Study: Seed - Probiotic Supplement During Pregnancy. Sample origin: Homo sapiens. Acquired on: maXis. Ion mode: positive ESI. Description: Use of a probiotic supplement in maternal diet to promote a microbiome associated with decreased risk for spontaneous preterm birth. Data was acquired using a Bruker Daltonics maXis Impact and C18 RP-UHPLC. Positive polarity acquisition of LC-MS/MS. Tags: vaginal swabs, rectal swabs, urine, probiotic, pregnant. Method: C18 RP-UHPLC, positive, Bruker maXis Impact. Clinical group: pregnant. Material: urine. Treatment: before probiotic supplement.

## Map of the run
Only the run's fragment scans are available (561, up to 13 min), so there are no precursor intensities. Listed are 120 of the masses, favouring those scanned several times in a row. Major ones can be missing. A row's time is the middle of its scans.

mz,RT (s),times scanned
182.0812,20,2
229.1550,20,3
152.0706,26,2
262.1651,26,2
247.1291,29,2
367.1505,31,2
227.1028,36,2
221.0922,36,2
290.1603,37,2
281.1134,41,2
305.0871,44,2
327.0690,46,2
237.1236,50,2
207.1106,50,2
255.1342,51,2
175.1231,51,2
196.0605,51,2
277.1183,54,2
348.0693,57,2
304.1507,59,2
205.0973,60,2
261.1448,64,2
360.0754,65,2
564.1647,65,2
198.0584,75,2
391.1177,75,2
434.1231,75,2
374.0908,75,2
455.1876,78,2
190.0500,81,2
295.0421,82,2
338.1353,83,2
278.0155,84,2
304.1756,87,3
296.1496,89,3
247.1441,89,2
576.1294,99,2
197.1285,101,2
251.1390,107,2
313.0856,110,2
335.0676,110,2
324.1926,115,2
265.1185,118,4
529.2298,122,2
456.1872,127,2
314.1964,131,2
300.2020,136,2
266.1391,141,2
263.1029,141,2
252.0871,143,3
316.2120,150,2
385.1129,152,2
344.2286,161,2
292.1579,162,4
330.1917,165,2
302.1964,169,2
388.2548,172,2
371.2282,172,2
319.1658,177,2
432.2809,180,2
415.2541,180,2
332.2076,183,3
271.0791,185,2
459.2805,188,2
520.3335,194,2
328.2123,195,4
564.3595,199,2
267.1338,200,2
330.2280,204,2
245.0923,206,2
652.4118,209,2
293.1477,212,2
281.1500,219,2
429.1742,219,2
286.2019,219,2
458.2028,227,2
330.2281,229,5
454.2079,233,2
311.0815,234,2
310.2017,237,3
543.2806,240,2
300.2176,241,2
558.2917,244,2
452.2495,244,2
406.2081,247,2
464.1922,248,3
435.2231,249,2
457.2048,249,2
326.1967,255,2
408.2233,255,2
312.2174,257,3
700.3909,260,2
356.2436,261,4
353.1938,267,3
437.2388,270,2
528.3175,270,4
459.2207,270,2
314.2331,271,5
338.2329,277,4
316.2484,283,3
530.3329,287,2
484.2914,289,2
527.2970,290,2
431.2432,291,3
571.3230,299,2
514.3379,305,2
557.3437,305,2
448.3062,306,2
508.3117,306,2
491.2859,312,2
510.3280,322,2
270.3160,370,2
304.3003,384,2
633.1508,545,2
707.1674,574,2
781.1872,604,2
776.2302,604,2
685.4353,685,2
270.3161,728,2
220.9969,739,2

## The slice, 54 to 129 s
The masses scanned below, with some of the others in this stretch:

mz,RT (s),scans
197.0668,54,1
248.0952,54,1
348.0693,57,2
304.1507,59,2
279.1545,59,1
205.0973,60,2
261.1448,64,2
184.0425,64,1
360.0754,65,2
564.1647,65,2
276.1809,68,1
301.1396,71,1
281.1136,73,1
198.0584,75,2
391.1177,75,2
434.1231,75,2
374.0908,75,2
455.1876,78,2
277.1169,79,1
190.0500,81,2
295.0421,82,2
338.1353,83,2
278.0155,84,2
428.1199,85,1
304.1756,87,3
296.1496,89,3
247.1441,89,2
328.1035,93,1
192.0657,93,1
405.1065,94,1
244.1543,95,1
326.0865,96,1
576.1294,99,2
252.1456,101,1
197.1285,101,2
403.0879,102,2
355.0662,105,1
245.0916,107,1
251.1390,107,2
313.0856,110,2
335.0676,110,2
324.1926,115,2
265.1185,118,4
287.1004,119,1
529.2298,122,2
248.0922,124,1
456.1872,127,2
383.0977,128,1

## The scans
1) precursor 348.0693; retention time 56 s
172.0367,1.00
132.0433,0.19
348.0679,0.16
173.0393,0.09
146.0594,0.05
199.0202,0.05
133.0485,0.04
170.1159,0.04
C14H15NNaO8+; most likely C14H15NO8 as [M+Na]+. No structure assigned. Another ion of the same compound would help confirm this.
Peaks:
  146.0594 C9H8NO+
  172.0367 C8H7NNaO2+
  199.0202 C6H8NaO6+
  348.0679 C14H15NNaO8+ precursor

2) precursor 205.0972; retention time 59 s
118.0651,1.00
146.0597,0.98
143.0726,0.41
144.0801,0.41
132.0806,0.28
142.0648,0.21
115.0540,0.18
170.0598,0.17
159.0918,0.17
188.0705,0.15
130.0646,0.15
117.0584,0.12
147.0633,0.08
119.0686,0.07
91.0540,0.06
Level 2: Tryptophan | C11H12N2O2 | [M+H]+ | NC(Cc1c[nH]c2ccccc12)C(=O)O. Class: Organoheterocyclic compounds > Indoles and derivatives.
Peaks:
  91.0540 C7H7+
  115.0540 C9H7+ (loss of C2H6N2O2)
  118.0651 C8H8N+ (loss of C3H5NO2)
  130.0646 C9H8N+ indolylmethyl (quinolinium)
  132.0806 C9H10N+ (loss of C2H3NO2)
  142.0648 C10H8N+ (loss of CH5NO2)
  143.0726 C10H9N+•
  144.0801 C10H10N+ (loss of CH3NO2)
  146.0597 C9H8NO+ (loss of C2H5NO)
  159.0918 C10H11N2+ tryptophan immonium
  170.0598 C11H8NO+ (loss of H2O + NH3)
  188.0705 C11H10NO2+ (loss of NH3)

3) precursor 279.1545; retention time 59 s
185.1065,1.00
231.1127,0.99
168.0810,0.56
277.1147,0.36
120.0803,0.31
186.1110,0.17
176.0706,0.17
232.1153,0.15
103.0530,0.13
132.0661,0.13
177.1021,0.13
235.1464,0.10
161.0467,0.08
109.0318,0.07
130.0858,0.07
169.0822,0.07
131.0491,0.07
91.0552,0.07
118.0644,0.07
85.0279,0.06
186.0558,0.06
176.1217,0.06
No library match. No confident formula. Low-mass fragments fit 132.0661 C5H10NO3+, 85.0279 C4H5O2+.

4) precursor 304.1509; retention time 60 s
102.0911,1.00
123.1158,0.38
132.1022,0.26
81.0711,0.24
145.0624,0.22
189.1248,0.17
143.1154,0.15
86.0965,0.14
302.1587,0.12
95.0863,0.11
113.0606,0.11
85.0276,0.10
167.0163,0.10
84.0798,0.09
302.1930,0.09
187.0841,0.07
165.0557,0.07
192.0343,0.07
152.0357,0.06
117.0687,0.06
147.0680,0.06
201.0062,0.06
C12H22N3O6+; most likely C12H21N3O6 as [M+H]+. No structure assigned. A better scan would help confirm this.
Peaks:
  84.0798 C5H10N+
  85.0276 C4H5O2+
  86.0965 C5H12N+
  95.0863 C7H11+
  102.0911 C5H12NO+
  113.0606 C6H9O2+
  123.1158 C9H15+
  132.1022 C6H14NO2+
  145.0624 C8H7N3+•
Chance of each structure for C12H21N3O6 [M+H]+:
  Asp-Gly-Leu, CC(C)CC(NC(=O)CNC(=O)C(N)CC(=O)O)C(=O)O: 0.16
  Asp-Gly-Ile, CCC(C)C(NC(=O)CNC(=O)C(N)CC(=O)O)C(=O)O: 0.05
  other: 0.79

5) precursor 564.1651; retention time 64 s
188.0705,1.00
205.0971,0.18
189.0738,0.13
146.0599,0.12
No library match. Candidate ion formulas, none certain: C25H30N3O10S+ 0.26.

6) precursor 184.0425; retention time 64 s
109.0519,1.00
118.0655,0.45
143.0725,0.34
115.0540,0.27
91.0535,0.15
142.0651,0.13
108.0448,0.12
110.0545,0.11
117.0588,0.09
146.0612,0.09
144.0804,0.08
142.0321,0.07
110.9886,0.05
Tentative composition C8H10NO2S+.
Peaks:
  91.0535 C7H7+ (loss of CH3NO2S)
  108.0448 C6H6NO+ (loss of C2H4OS)
  109.0519 C6H7NO+•
  118.0655 C8H8N+ (loss of H2O2S)
  142.0321 C6H8NOS+ (loss of C2H2O)

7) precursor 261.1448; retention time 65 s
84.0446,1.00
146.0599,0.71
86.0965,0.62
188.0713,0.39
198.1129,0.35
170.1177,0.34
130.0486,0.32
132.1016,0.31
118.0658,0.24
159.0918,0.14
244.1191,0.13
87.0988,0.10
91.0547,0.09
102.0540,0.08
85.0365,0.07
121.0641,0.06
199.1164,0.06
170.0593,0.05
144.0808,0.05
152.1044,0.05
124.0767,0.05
Tentatively gamma-Glutamylleucine, CC(C)CC(NC(=O)CCC(N)C(=O)O)C(=O)O or a related isomer (C11H20N2O5, [M+H]+). Likely class: Carboxylic acids and derivatives.
Peaks:
  84.0446 C4H6NO+
  86.0965 C5H12N+
  91.0547 C7H7+
  102.0540 C4H8NO2+
  118.0658 C8H8N+
  121.0641 C8H9O+
  132.1016 C6H14NO2+
  144.0808 C10H10N+
  146.0599 C9H8NO+
  159.0918 C10H11N2+
  170.1177 C9H16NO2+ (loss of C2H5NO3)
  198.1129 C10H16NO3+ (loss of CH5NO2)
Chance of each structure for C11H20N2O5 [M+H]+:
  gamma-Glutamylleucine, CC(C)CC(NC(=O)CCC(N)C(=O)O)C(=O)O: 0.10
  gamma-Glu-Ile, CCC(C)C(NC(=O)CCC(N)C(=O)O)C(=O)O: 0.06
  other: 0.84

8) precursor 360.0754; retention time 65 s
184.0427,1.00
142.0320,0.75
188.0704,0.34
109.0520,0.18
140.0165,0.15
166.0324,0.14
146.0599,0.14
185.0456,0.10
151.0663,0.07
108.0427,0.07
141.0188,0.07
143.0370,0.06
C14H18NO8S+; most likely C14H17NO8S as [M+H]+. No structure assigned. Likely class: Organooxygen compounds.
Peaks:
  109.0520 C6H7NO+•
  140.0165 C6H6NOS+
  142.0320 C6H8NOS+
  146.0599 C9H8NO+
  166.0324 C8H8NOS+
  184.0427 C8H10NO2S+
  188.0704 C11H10NO2+

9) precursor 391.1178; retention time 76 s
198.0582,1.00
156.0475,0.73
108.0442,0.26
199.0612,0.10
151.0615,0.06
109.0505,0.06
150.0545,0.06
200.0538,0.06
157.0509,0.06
Tentatively CSc1cc(NC(C)=O)ccc1OC1OC(C(=O)O)C(O)C(O)C1O or a related isomer (C15H19NO8S, [M+NH4]+). Likely class: Organooxygen compounds. A better scan would help confirm this.
Peaks:
  108.0442 C6H6NO+
  150.0545 C8H8NO2+
  156.0475 C7H10NOS+
  198.0582 C9H12NO2S+

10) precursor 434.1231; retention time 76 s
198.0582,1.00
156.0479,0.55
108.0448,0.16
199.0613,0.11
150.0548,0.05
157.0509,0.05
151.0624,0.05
Tentative composition C16H24N3O9S+.
Peaks:
  108.0448 C6H6NO+
  150.0548 C8H8NO2+
  156.0479 C7H10NOS+
  198.0582 C9H12NO2S+

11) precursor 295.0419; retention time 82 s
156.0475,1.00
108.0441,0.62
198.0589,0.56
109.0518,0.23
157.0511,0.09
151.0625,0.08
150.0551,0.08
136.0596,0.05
[M+NH4]+ of C9H11NO5S2; best candidate, uncertain: 3-(methylthio)acetaminophen sulfate, CSc1cc(NC(C)=O)ccc1OS(=O)(=O)O. Likely class: Organic sulfuric acids and derivatives.
Peaks:
  108.0441 C6H6NO+
  109.0518 C6H7NO+•
  136.0596 C4H10NO4+
  150.0551 C8H8NO2+
  156.0475 C7H10NOS+
  198.0589 C9H12NO2S+ (loss of H3NO3S)
Chance of each structure for C9H11NO5S2 [M+NH4]+:
  3-(methylthio)acetaminophen sulfate, CSc1cc(NC(C)=O)ccc1OS(=O)(=O)O: 0.68
  other: 0.32

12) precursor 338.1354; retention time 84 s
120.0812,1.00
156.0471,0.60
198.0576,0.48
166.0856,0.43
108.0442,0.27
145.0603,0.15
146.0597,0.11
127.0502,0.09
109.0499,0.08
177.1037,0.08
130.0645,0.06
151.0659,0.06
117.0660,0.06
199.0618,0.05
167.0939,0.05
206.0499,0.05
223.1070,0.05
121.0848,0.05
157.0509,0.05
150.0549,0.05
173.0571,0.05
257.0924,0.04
Likely Asp-Gly-Phe, NC(CC(=O)O)C(=O)NCC(=O)NC(Cc1ccccc1)C(=O)O or a close isomer (C15H19N3O6, [M+H]+).
Peaks:
  108.0442 C6H6NO+
  117.0660 C4H9N2O2+
  120.0812 C8H10N+
  127.0502 C5H7N2O2+
  130.0645 C9H8N+
  145.0603 C5H9N2O3+
  146.0597 C9H8NO+
  150.0549 C8H8NO2+
  166.0856 C9H12NO2+
  223.1070 C11H15N2O3+
  257.0924 C14H13N2O3+

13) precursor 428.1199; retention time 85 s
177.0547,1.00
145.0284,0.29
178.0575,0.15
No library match. Candidate ion formulas, none certain: C22H23ClN3O2S+ 0.29.

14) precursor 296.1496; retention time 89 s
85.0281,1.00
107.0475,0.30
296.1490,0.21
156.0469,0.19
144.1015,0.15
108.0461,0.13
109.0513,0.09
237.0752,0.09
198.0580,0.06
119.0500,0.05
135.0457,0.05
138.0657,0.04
Composition C15H22NO5+; not identified further. A better scan would help confirm this.
Peaks:
  85.0281 C4H5O2+
  119.0500 C8H7O+
  144.1015 C7H14NO2+
  237.0752 C12H13O5+ (loss of C3H9N)
  296.1490 C15H22NO5+ precursor
Chance of each structure for C15H21NO5 [M+H]+:
  4-hydroxyphenylacetoylcarnitine, C[N+](C)(C)CC(CC(=O)[O-])OC(=O)Cc1ccc(O)cc1: 0.16
  other: 0.84

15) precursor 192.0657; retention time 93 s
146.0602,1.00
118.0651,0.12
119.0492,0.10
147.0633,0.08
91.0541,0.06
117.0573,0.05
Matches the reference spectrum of 5-hydroxyindole-3-acetic acid. Formula C10H9NO3, ion [M+H]+, structure O=C(O)Cc1c[nH]c2ccc(O)cc12. Compound class: Organoheterocyclic compounds > Indoles and derivatives.
Peaks:
  91.0541 C7H7+
  118.0651 C8H8N+ (loss of C2H2O3)
  119.0492 C8H7O+ (loss of C2H3NO2)
  146.0602 C9H8NO+ (loss of CH2O2)

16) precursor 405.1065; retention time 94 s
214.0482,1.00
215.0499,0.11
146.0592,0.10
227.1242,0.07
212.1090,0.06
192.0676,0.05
Comes out with scan 15, and together they fit one molecule, C10H9NO3, as [M+H]+ there and [2M+Na]+ here. From this scan alone: Reads as metal adduct ion.

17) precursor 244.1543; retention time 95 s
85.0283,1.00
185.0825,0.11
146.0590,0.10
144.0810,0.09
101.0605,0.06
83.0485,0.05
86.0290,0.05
Composition C12H22NO4+; not identified further. Likely class: Fatty Acyls. A better scan would help confirm this.
Peaks:
  83.0485 C5H7O+
  85.0283 C4H5O2+
  101.0605 C5H9O2+
  144.0810 C10H10N+
  146.0590 C9H8NO+

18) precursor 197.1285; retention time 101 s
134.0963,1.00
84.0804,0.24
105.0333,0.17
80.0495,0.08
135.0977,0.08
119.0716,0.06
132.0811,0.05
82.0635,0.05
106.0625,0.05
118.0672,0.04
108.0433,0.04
[M+H]+ of C10H16N2O2; best candidate, uncertain: alpha-Amino-1H-pyrrole-1-hexanoic acid, NC(CCCCn1cccc1)C(=O)O. Likely class: Carboxylic acids and derivatives.
Peaks:
  80.0495 C5H6N+
  84.0804 C5H10N+
  105.0333 C7H5O+
  132.0811 C9H10N+
  134.0963 C9H12N+ (loss of CH5NO2)
Chance of each structure for C10H16N2O2 [M+H]+:
  alpha-Amino-1H-pyrrole-1-hexanoic acid, NC(CCCCn1cccc1)C(=O)O: 0.58
  2-amino-6-(1H-pyrrol-2-yl)hexanoic acid, NC(CCCCc1ccc[nH]1)C(=O)O: 0.05
  other: 0.37

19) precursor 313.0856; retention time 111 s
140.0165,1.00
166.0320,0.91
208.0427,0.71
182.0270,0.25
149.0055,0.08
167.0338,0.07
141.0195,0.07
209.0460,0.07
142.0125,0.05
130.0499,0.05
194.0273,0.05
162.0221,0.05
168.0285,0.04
Likely Acetaminophen mercapturate, CC(=O)Nc1ccc(O)c(SCC(NC(C)=O)C(=O)O)c1 (C13H16N2O5S, [M+H]+). Likely class: Carboxylic acids and derivatives.
Peaks:
  130.0499 C5H8NO3+
  140.0165 C6H6NOS+
  142.0125 C5H4NO4+
  149.0055 C8H5OS+
  162.0221 C5H8NO3S+
  166.0320 C8H8NOS+
  168.0285 C7H6NO4+
  182.0270 C8H8NO2S+
  194.0273 C9H8NO2S+
  208.0427 C10H10NO2S+
Chance of each structure for C13H16N2O5S [M+H]+:
  Acetaminophen mercapturate, CC(=O)Nc1ccc(O)c(SCC(NC(C)=O)C(=O)O)c1: 0.79
  other: 0.21

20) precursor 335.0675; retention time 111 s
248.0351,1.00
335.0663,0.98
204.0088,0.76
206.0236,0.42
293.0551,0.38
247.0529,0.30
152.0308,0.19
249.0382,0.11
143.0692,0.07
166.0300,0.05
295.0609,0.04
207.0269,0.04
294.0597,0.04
Appears at about the same time as scan 19, and the two masses fit one molecule, C13H16N2O5S, as [M+H]+ there and [M+Na]+ here. Likely Acetaminophen mercapturate, CC(=O)Nc1ccc(O)c(SCC(NC(C)=O)C(=O)O)c1 (C13H16N2O5S, [M+Na]+). Likely class: Carboxylic acids and derivatives.
Peaks:
  152.0308 C5H7NNaO3+
  166.0300 C6H9NNaOS+
  204.0088 C8H7NNaO2S+
  206.0236 C8H9NNaO2S+
  247.0529 C12H11N2O2S+
  248.0351 C10H11NNaO3S+ (loss of C3H5NO2)
  335.0663 C13H16N2NaO5S+ precursor
Chance of each structure for C13H16N2O5S [M+Na]+:
  Acetaminophen mercapturate, CC(=O)Nc1ccc(O)c(SCC(NC(C)=O)C(=O)O)c1: 0.71
  other: 0.29

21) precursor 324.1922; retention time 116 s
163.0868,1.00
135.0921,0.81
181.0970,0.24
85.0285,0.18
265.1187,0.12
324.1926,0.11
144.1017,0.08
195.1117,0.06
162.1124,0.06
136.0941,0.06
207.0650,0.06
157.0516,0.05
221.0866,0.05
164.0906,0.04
Tentative composition C16H26N3O4+.
Peaks:
  85.0285 C4H5O2+
  135.0921 C8H11N2+
  144.1017 C7H14NO2+
  162.1124 C7H16NO3+
  163.0868 C9H11N2O+
  181.0970 C9H13N2O2+
  195.1117 C10H15N2O2+
  207.0650 C11H11O4+
  265.1187 C13H17N2O4+ (loss of C3H9N)
  324.1926 C16H26N3O4+ precursor

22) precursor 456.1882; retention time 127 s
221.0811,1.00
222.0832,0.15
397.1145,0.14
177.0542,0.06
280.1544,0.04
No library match. No confident formula. Precursor loses C3H9N to 397.1145.

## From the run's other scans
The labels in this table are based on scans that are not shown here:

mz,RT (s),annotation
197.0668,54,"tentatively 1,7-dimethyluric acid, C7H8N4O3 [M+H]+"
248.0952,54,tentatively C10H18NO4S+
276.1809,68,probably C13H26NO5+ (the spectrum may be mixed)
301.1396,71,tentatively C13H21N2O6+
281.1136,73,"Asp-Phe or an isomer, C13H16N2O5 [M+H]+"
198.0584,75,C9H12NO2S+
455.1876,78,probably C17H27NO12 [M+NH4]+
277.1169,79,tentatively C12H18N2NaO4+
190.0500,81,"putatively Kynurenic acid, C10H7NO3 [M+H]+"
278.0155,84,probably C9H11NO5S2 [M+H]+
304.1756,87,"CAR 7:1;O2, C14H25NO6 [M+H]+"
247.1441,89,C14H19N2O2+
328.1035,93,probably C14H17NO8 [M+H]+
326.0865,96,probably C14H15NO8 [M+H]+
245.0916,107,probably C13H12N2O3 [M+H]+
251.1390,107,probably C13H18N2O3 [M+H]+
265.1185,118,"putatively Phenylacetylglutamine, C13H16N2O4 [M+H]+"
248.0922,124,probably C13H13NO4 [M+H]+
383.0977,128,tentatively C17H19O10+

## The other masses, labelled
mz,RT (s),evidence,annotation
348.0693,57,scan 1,probably C14H15NO8 [M+Na]+
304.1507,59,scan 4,probably C12H21N3O6 [M+H]+
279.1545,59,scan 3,no label
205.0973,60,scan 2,"putatively Tryptophan, C11H12N2O2 [M+H]+"
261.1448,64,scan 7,"tentatively gamma-Glutamylleucine or an isomer, C11H20N2O5 [M+H]+"
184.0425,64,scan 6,tentatively C8H10NO2S+
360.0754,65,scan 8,probably C14H17NO8S [M+H]+
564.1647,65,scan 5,no label
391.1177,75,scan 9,"tentatively CSc1cc(NC(C)=O)ccc1OC1OC(C(=O)O)C(O)C(O)C1O or an isomer, C15H19NO8S [M+NH4]+"
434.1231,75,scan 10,tentatively C16H24N3O9S+
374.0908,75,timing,probably [M+H]+ of the molecule that gives 391.1177 (tentatively CSc1cc(NC(C)=O)ccc1OC1OC(C(=O)O)C(O)C(O)C1O or an isomer)
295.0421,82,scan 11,"tentatively 3-(methylthio)acetaminophen sulfate, C9H11NO5S2 [M+NH4]+"
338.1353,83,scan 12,"likely Asp-Gly-Phe or an isomer, C15H19N3O6 [M+H]+"
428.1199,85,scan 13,no label
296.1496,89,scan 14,probably C15H22NO5+
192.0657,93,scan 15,"putatively 5-hydroxyindole-3-acetic acid, C10H9NO3 [M+H]+"
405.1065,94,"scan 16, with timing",probably [2M+Na]+ of the molecule that gives 192.0657 (putatively 5-hydroxyindole-3-acetic acid)
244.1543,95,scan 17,probably C12H22NO4+
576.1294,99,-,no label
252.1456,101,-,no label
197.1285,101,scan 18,"tentatively alpha-Amino-1H-pyrrole-1-hexanoic acid, C10H16N2O2 [M+H]+"
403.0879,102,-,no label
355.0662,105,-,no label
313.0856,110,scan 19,"likely Acetaminophen mercapturate, C13H16N2O5S [M+H]+"
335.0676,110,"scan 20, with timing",probably [M+Na]+ of the molecule that gives 313.0856 (likely Acetaminophen mercapturate)
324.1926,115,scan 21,tentatively C16H26N3O4+
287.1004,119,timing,probably [M+Na]+ of the molecule that gives 265.1185 (putatively Phenylacetylglutamine)
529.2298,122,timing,probably [2M+H]+ of the molecule that gives 265.1185 (putatively Phenylacetylglutamine)
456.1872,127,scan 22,no label

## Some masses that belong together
- At 75 s, 2 masses probably come from one molecule, tentatively CSc1cc(NC(C)=O)ccc1OC1OC(C(=O)O)C(O)C(O)C1O or an isomer (C15H19NO8S): 391.1177 [M+NH4]+ and 374.0908 [M+H]+.
- At 93 s, 2 masses probably come from one molecule, putatively 5-hydroxyindole-3-acetic acid (C10H9NO3): 192.0657 [M+H]+ and 405.1065 [2M+Na]+.
- At 110 s, 2 masses probably come from one molecule, likely Acetaminophen mercapturate (C13H16N2O5S): 313.0856 [M+H]+ and 335.0676 [M+Na]+.
- At 118 s, 3 masses probably come from one molecule, putatively Phenylacetylglutamine (C13H16N2O4): 265.1185 [M+H]+, 287.1004 [M+Na]+ and 529.2298 [2M+H]+.